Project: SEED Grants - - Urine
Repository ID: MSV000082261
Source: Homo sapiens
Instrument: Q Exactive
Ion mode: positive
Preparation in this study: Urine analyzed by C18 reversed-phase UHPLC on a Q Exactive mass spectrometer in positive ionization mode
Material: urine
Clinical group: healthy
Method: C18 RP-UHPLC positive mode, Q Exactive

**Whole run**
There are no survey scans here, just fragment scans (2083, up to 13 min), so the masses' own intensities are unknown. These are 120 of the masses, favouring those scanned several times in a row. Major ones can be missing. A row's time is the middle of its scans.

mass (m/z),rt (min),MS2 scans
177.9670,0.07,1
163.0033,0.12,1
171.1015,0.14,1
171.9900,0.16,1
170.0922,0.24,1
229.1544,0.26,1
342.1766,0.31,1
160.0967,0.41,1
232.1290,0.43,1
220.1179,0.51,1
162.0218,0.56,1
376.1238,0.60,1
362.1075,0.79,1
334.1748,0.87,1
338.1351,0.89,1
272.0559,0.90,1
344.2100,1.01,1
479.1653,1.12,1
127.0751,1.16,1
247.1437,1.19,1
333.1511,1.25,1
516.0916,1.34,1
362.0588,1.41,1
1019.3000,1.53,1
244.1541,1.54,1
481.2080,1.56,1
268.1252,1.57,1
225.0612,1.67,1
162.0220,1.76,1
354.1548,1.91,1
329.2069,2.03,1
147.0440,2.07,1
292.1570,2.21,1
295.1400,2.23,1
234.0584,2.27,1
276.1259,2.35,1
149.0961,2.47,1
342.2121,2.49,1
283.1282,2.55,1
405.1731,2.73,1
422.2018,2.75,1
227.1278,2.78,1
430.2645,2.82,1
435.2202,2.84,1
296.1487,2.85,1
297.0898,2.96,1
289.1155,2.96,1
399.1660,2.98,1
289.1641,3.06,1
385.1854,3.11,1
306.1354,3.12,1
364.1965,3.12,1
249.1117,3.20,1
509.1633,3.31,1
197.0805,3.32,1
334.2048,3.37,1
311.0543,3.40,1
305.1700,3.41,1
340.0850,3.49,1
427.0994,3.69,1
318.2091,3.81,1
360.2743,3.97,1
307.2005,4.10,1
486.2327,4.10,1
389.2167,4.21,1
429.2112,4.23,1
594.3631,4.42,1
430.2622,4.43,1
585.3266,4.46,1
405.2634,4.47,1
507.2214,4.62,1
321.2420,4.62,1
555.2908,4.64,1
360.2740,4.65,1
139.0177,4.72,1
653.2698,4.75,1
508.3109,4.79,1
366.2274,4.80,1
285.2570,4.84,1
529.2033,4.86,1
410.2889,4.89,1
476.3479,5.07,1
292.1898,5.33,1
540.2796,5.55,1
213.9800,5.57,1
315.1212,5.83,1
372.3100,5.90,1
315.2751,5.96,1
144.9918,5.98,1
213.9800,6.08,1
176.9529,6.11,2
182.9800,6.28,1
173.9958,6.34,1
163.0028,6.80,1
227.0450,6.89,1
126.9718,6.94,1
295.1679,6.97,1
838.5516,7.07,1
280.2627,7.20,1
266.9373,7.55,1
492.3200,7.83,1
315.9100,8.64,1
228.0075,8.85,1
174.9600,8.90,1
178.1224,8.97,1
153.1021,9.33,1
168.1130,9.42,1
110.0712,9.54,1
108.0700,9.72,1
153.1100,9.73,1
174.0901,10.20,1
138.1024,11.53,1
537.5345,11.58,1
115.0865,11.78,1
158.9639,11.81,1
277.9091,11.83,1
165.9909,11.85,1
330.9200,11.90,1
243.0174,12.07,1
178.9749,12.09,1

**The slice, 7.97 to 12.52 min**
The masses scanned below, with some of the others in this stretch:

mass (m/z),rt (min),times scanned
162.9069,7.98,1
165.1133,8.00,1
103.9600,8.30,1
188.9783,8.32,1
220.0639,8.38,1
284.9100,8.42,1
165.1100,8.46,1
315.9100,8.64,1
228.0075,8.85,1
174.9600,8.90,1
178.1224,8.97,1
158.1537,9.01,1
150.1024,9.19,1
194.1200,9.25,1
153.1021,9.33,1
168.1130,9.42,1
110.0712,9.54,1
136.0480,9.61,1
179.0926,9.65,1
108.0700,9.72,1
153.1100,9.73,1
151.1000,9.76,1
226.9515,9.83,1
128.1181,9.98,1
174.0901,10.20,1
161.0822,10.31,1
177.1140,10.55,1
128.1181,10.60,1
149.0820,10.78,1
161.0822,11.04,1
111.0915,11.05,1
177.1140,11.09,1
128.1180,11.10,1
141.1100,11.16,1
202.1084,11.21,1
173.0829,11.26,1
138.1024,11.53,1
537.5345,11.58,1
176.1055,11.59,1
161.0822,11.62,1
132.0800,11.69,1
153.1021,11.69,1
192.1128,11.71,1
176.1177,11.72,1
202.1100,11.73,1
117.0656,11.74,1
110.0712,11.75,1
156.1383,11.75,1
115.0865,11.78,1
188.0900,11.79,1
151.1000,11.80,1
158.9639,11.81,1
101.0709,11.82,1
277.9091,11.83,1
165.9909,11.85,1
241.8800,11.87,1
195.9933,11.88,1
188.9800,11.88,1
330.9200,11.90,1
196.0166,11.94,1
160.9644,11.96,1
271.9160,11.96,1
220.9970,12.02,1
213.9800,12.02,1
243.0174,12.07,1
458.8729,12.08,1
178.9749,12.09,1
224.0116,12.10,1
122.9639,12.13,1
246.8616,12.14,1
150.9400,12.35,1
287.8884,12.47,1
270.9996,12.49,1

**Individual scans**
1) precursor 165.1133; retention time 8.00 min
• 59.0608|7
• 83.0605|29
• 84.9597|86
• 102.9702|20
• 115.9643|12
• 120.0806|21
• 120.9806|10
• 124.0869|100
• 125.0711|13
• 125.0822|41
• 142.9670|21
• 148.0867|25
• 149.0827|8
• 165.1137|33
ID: Ion formula probably C8H13N4+.
Fragment ions: 165.1137 C8H13N4+ (precursor); 149.0827 C7H9N4+ (loss of CH4); 148.0867 C8H10N3+ (loss of NH3); 125.0822 C5H9N4+ (loss of C3H4); 124.0869 C6H10N3+ (loss of C2H3N); 83.0605 C4H7N2+ (loss of C4H6N2); 59.0608 C2H7N2+

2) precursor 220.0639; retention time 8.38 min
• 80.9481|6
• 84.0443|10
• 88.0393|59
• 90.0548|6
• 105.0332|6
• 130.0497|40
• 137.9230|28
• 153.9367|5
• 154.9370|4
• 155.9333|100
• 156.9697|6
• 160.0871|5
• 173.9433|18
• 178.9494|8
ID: Low-mass fragments fit 130.0497 C5H8NO3+, 90.0548 C3H8NO2+, 88.0393 C3H6NO2+, 84.0443 C4H6NO+. No confident formula. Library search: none.

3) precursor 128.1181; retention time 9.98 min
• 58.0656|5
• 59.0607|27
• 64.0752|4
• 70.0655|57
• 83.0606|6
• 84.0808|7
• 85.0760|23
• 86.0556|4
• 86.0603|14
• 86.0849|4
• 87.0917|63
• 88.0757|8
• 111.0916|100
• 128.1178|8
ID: Composition C6H14N3+; not identified further.
Fragment ions: 128.1178 C6H14N3+ (precursor); 111.0916 C6H11N2+ (loss of NH3); 87.0917 C4H11N2+ (loss of C2H3N); 85.0760 C4H9N2+ (loss of C2H5N); 84.0808 C5H10N+ (loss of CH4N2); 83.0606 C4H7N2+ (loss of C2H7N); 70.0655 C4H8N+ (loss of C2H6N2); 59.0607 C2H7N2+ (loss of C4H7N); 58.0656 C3H8N+ (loss of C3H6N2)

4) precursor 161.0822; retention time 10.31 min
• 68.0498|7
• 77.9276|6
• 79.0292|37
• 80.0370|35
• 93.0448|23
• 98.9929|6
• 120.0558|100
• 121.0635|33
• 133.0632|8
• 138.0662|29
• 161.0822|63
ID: Composition C8H9N4+; not identified further.
Fragment ions: 161.0822 C8H9N4+ (precursor); 121.0635 C6H7N3+•; 120.0558 C6H6N3+ (loss of C2H3N); 93.0448 C5H5N2+ (loss of C3H4N2); 80.0370 C4H4N2+•; 79.0292 C4H3N2+ (loss of C4H6N2); 68.0498 C4H6N+ (loss of C4H3N3)

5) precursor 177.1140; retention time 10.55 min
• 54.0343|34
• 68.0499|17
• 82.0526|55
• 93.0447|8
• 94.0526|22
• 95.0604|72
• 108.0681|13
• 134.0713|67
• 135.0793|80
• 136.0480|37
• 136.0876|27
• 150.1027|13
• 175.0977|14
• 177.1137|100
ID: Composition C9H13N4+; not identified further.
Fragment ions: 177.1137 C9H13N4+ (precursor); 150.1027 C8H12N3+ (loss of HCN); 136.0876 C7H10N3+ (loss of C2H3N); 135.0793 C7H9N3+•; 134.0713 C7H8N3+ (loss of C2H5N); 108.0681 C6H8N2+•; 95.0604 C5H7N2+ (loss of C4H6N2); 94.0526 C5H6N2+•; 93.0447 C5H5N2+ (loss of C4H8N2); 68.0499 C4H6N+; 54.0343 C3H4N+

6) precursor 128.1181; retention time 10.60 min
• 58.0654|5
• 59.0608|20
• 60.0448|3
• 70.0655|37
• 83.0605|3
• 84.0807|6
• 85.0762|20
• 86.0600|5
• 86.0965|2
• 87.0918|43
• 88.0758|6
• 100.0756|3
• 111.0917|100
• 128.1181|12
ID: Composition C6H14N3+; not identified further.
Fragment ions: 128.1181 C6H14N3+ (precursor); 111.0917 C6H11N2+ (loss of NH3); 87.0918 C4H11N2+ (loss of C2H3N); 85.0762 C4H9N2+ (loss of C2H5N); 84.0807 C5H10N+ (loss of CH4N2); 70.0655 C4H8N+ (loss of C2H6N2); 59.0608 C2H7N2+ (loss of C4H7N); 58.0654 C3H8N+ (loss of C3H6N2)

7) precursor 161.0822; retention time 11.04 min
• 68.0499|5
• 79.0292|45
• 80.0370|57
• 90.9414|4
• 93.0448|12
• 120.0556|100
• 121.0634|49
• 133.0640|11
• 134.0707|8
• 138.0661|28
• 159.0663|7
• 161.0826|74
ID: Composition C8H9N4+; not identified further.
Fragment ions: 161.0826 C8H9N4+ (precursor); 134.0707 C7H8N3+ (loss of HCN); 133.0640 C7H7N3+•; 121.0634 C6H7N3+•; 120.0556 C6H6N3+ (loss of C2H3N); 93.0448 C5H5N2+ (loss of C3H4N2); 80.0370 C4H4N2+•; 79.0292 C4H3N2+ (loss of C4H6N2); 68.0499 C4H6N+ (loss of C4H3N3)

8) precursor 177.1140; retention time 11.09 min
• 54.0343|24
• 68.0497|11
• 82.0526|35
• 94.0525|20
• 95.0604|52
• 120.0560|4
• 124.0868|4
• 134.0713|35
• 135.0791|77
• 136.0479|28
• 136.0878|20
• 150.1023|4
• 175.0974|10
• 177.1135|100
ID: C9H13N4+; most likely C9H12N4 as [M+H]+. No structure assigned.
Fragment ions: 177.1135 C9H13N4+ (precursor); 150.1023 C8H12N3+ (loss of HCN); 136.0878 C7H10N3+ (loss of C2H3N); 135.0791 C7H9N3+•; 134.0713 C7H8N3+ (loss of C2H5N); 124.0868 C6H10N3+ (loss of C3H3N); 120.0560 C6H6N3+ (loss of C3H7N); 95.0604 C5H7N2+ (loss of C4H6N2); 94.0525 C5H6N2+•; 68.0497 C4H6N+; 54.0343 C3H4N+

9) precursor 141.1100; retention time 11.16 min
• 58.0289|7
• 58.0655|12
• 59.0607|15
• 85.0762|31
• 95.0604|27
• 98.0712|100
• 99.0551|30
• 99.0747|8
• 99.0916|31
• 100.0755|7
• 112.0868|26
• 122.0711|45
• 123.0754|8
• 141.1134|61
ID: Low-mass fragments fit 59.0607 C2H7N2+, 58.0655 C3H8N+. No confident formula. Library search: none.

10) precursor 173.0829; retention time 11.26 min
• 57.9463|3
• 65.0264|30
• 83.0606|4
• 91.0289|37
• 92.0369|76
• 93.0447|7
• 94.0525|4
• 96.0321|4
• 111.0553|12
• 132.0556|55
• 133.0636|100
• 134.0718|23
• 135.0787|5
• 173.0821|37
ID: Low-mass fragments fit 132.0556 C7H6N3+, 93.0447 C5H5N2+, 91.0289 C5H3N2+. No confident formula. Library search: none.

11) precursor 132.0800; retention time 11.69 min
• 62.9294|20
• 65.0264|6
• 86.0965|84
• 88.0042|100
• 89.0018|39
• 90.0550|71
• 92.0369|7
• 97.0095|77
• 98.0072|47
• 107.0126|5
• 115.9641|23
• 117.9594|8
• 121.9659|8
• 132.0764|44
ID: No confident formula. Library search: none.

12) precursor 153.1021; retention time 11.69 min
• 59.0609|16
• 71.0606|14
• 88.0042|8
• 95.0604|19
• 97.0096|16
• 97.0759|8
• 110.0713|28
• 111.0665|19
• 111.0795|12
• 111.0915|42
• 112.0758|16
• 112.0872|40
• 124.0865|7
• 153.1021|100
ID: Composition C8H13N2O+; not identified further. Another ion of the same compound would help confirm this.
Fragment ions: 153.1021 C8H13N2O+ (precursor); 112.0758 C6H10NO+ (loss of C2H3N); 111.0915 C6H11N2+ (loss of C2H2O); 111.0795 C7H11O+ (loss of CH2N2); 97.0759 C5H9N2+ (loss of C3H4O); 95.0604 C5H7N2+ (loss of C3H6O); 71.0606 C3H7N2+ (loss of C5H6O); 59.0609 C2H7N2+ (loss of C6H6O)

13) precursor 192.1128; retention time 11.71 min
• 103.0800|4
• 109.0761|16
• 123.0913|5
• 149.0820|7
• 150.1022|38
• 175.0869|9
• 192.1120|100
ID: C10H14N3O+; most likely C10H13N3O as [M+H]+. No structure assigned.
Fragment ions: 192.1120 C10H14N3O+ (precursor); 175.0869 C10H11N2O+ (loss of NH3); 150.1022 C8H12N3+ (loss of C2H2O); 123.0913 C7H11N2+ (loss of C3H3NO); 109.0761 C6H9N2+ (loss of C4H5NO)

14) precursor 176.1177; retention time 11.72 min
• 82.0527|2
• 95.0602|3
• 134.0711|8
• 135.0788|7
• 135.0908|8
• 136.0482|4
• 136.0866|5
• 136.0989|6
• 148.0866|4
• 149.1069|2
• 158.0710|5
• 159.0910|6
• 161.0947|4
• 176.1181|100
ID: Composition C10H14N3+; not identified further.
Fragment ions: 176.1181 C10H14N3+ (precursor); 161.0947 C9H11N3+•; 159.0910 C10H11N2+ (loss of NH3); 149.1069 C9H13N2+ (loss of HCN); 148.0866 C8H10N3+ (loss of C2H4); 136.0989 C8H12N2+•; 136.0866 C7H10N3+ (loss of C3H4); 135.0908 C8H11N2+ (loss of C2H3N); 135.0788 C7H9N3+•; 134.0711 C7H8N3+ (loss of C3H6); 95.0602 C5H7N2+ (loss of C5H7N)

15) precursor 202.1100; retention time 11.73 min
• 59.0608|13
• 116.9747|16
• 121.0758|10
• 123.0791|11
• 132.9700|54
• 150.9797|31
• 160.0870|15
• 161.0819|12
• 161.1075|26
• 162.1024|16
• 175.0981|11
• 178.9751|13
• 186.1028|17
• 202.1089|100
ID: Losses from the precursor: HCN to 175.0981. Low-mass fragments fit 161.1075 C10H13N2+, 161.0819 C8H9N4+, 160.0870 C9H10N3+, 121.0758 C7H9N2+, 59.0608 C2H7N2+. No confident formula. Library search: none.

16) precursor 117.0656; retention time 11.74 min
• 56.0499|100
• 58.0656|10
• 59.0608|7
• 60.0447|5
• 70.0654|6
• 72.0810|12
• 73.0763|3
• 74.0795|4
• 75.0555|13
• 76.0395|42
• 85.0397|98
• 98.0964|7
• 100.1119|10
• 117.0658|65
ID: Composition C4H9N2O2+; not identified further.
Fragment ions: 117.0658 C4H9N2O2+ (precursor); 85.0397 C3H5N2O+ (loss of CH4O); 76.0395 C2H6NO2+ (loss of C2H3N); 75.0555 C2H7N2O+ (loss of C2H2O); 60.0447 C2H6NO+ (loss of C2H3NO); 59.0608 C2H7N2+ (loss of C2H2O2); 58.0656 C3H8N+ (loss of CHNO2); 56.0499 C3H6N+ (loss of CH3NO2)

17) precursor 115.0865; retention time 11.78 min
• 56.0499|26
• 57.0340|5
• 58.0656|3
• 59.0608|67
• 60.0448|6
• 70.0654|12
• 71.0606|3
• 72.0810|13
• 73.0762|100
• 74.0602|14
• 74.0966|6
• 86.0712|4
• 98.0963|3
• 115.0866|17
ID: Composition C5H11N2O+; not identified further.
Fragment ions: 115.0866 C5H11N2O+ (precursor); 74.0602 C3H8NO+ (loss of C2H3N); 73.0762 C3H9N2+ (loss of C2H2O); 72.0810 C4H10N+ (loss of HNCO); 70.0654 C4H8N+ (loss of CH3NO); 60.0448 C2H6NO+ (loss of C3H5N); 59.0608 C2H7N2+ (loss of C3H4O); 57.0340 C3H5O+ (loss of C2H6N2); 56.0499 C3H6N+ (loss of C2H5NO)

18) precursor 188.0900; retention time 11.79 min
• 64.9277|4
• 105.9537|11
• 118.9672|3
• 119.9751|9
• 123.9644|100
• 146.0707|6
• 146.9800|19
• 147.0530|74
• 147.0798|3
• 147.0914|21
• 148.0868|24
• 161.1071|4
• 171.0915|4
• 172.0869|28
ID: No confident formula. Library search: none.

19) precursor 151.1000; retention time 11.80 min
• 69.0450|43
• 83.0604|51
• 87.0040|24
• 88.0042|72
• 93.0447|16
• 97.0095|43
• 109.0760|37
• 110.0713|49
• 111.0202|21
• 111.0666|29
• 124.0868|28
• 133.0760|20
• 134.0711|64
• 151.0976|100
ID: Ion formula probably C7H11N4+.
Fragment ions: 151.0976 C7H11N4+ (precursor); 134.0711 C7H8N3+ (loss of NH3); 124.0868 C6H10N3+ (loss of HCN); 111.0666 C4H7N4+ (loss of C3H4); 110.0713 C5H8N3+ (loss of C2H3N); 109.0760 C6H9N2+ (loss of CH2N2); 93.0447 C5H5N2+ (loss of C2H6N2); 83.0604 C4H7N2+ (loss of C3H4N2); 69.0450 C3H5N2+ (loss of C4H6N2)

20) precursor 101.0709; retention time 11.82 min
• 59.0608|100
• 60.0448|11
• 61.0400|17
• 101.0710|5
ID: C4H9N2O+; most likely C4H8N2O as [M+H]+. No structure assigned. Class: Carboxylic acids and derivatives.
Chance of each structure for C4H8N2O [M+H]+: N-(1-aminoethylidene)acetamide, CC(=O)N=C(C)N 10%; N-(methyliminomethyl)acetamide, CN=CNC(C)=O 5%; something else 85%
Fragment ions: 101.0710 C4H9N2O+ (precursor); 60.0448 C2H6NO+ (loss of C2H3N); 59.0608 C2H7N2+ (loss of C2H2O)

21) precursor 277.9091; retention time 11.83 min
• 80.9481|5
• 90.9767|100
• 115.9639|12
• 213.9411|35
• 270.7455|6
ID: Likely inorganic or metal-containing ion.

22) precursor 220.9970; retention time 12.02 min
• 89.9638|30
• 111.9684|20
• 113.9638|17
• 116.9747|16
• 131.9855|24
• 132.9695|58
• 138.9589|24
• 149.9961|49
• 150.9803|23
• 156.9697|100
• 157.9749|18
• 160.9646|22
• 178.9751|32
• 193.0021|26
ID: Likely inorganic or metal-containing ion.

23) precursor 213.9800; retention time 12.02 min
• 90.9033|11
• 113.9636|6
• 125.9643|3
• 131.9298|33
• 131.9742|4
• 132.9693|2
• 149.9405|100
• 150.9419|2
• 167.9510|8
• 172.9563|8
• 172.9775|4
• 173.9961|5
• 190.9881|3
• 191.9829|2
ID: Likely inorganic or metal-containing ion.

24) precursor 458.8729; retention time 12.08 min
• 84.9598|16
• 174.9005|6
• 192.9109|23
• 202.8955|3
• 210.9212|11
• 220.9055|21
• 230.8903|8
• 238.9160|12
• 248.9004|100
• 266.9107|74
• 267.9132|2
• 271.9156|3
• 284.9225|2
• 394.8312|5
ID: Likely inorganic or metal-containing ion.

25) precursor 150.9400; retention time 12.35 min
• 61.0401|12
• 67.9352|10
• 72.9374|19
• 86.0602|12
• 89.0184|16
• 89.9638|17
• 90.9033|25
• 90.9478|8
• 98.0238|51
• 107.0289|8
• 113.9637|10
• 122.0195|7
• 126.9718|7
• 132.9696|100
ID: Likely inorganic or metal-containing ion.

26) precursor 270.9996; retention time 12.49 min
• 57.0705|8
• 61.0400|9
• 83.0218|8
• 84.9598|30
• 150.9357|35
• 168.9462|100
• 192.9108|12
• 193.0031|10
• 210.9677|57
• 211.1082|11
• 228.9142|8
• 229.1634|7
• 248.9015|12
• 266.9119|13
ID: Likely inorganic or metal-containing ion.

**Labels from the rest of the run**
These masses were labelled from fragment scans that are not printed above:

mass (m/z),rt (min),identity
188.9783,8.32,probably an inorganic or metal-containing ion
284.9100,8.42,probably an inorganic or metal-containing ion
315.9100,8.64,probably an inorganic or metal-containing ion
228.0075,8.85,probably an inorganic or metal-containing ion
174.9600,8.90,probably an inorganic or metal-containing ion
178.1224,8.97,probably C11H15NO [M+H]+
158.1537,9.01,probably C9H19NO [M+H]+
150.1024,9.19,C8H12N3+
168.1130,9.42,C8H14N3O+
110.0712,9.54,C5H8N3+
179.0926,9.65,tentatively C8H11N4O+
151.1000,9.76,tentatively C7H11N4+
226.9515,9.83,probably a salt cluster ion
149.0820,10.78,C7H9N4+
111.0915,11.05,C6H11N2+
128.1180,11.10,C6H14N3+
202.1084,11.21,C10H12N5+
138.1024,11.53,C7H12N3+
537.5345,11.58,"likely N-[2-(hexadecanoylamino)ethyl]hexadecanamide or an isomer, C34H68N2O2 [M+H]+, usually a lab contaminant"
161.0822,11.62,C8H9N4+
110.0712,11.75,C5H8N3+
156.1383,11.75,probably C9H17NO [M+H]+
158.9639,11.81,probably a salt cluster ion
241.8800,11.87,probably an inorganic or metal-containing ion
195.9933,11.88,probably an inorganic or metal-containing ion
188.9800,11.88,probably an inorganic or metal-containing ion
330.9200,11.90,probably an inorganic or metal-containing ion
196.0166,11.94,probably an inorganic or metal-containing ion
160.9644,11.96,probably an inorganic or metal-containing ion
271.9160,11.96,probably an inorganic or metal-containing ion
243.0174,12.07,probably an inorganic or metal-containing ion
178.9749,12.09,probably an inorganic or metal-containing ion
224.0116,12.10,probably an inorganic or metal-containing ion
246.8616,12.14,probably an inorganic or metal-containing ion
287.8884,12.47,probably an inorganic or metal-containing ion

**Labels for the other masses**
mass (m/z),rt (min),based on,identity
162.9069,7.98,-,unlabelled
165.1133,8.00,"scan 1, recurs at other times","tentatively C8H13N4+ (perhaps background, or a peak's tail)"
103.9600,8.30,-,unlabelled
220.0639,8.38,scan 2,unlabelled
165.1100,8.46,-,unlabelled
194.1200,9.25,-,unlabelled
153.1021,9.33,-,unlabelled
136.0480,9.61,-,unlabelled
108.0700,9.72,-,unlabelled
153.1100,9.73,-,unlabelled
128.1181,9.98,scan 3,C6H14N3+
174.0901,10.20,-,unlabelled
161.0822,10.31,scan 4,C8H9N4+
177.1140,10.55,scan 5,C9H13N4+
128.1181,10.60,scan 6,C6H14N3+
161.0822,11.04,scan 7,C8H9N4+
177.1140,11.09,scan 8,probably C9H12N4 [M+H]+
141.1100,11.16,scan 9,unlabelled
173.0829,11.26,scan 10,unlabelled
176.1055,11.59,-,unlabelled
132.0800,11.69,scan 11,unlabelled
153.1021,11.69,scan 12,probably C8H13N2O+
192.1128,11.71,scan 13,probably C10H13N3O [M+H]+
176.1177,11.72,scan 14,C10H14N3+
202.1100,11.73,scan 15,unlabelled
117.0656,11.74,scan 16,C4H9N2O2+
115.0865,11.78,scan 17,C5H11N2O+
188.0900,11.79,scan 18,unlabelled
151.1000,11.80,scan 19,tentatively C7H11N4+
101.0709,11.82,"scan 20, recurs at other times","probably C4H8N2O [M+H]+ (perhaps background, or a peak's tail)"
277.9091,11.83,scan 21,probably an inorganic or metal-containing ion
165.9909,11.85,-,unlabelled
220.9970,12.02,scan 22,probably an inorganic or metal-containing ion
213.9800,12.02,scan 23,probably an inorganic or metal-containing ion
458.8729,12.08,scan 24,probably an inorganic or metal-containing ion
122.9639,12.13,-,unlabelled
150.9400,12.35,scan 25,probably an inorganic or metal-containing ion
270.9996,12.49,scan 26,probably an inorganic or metal-containing ion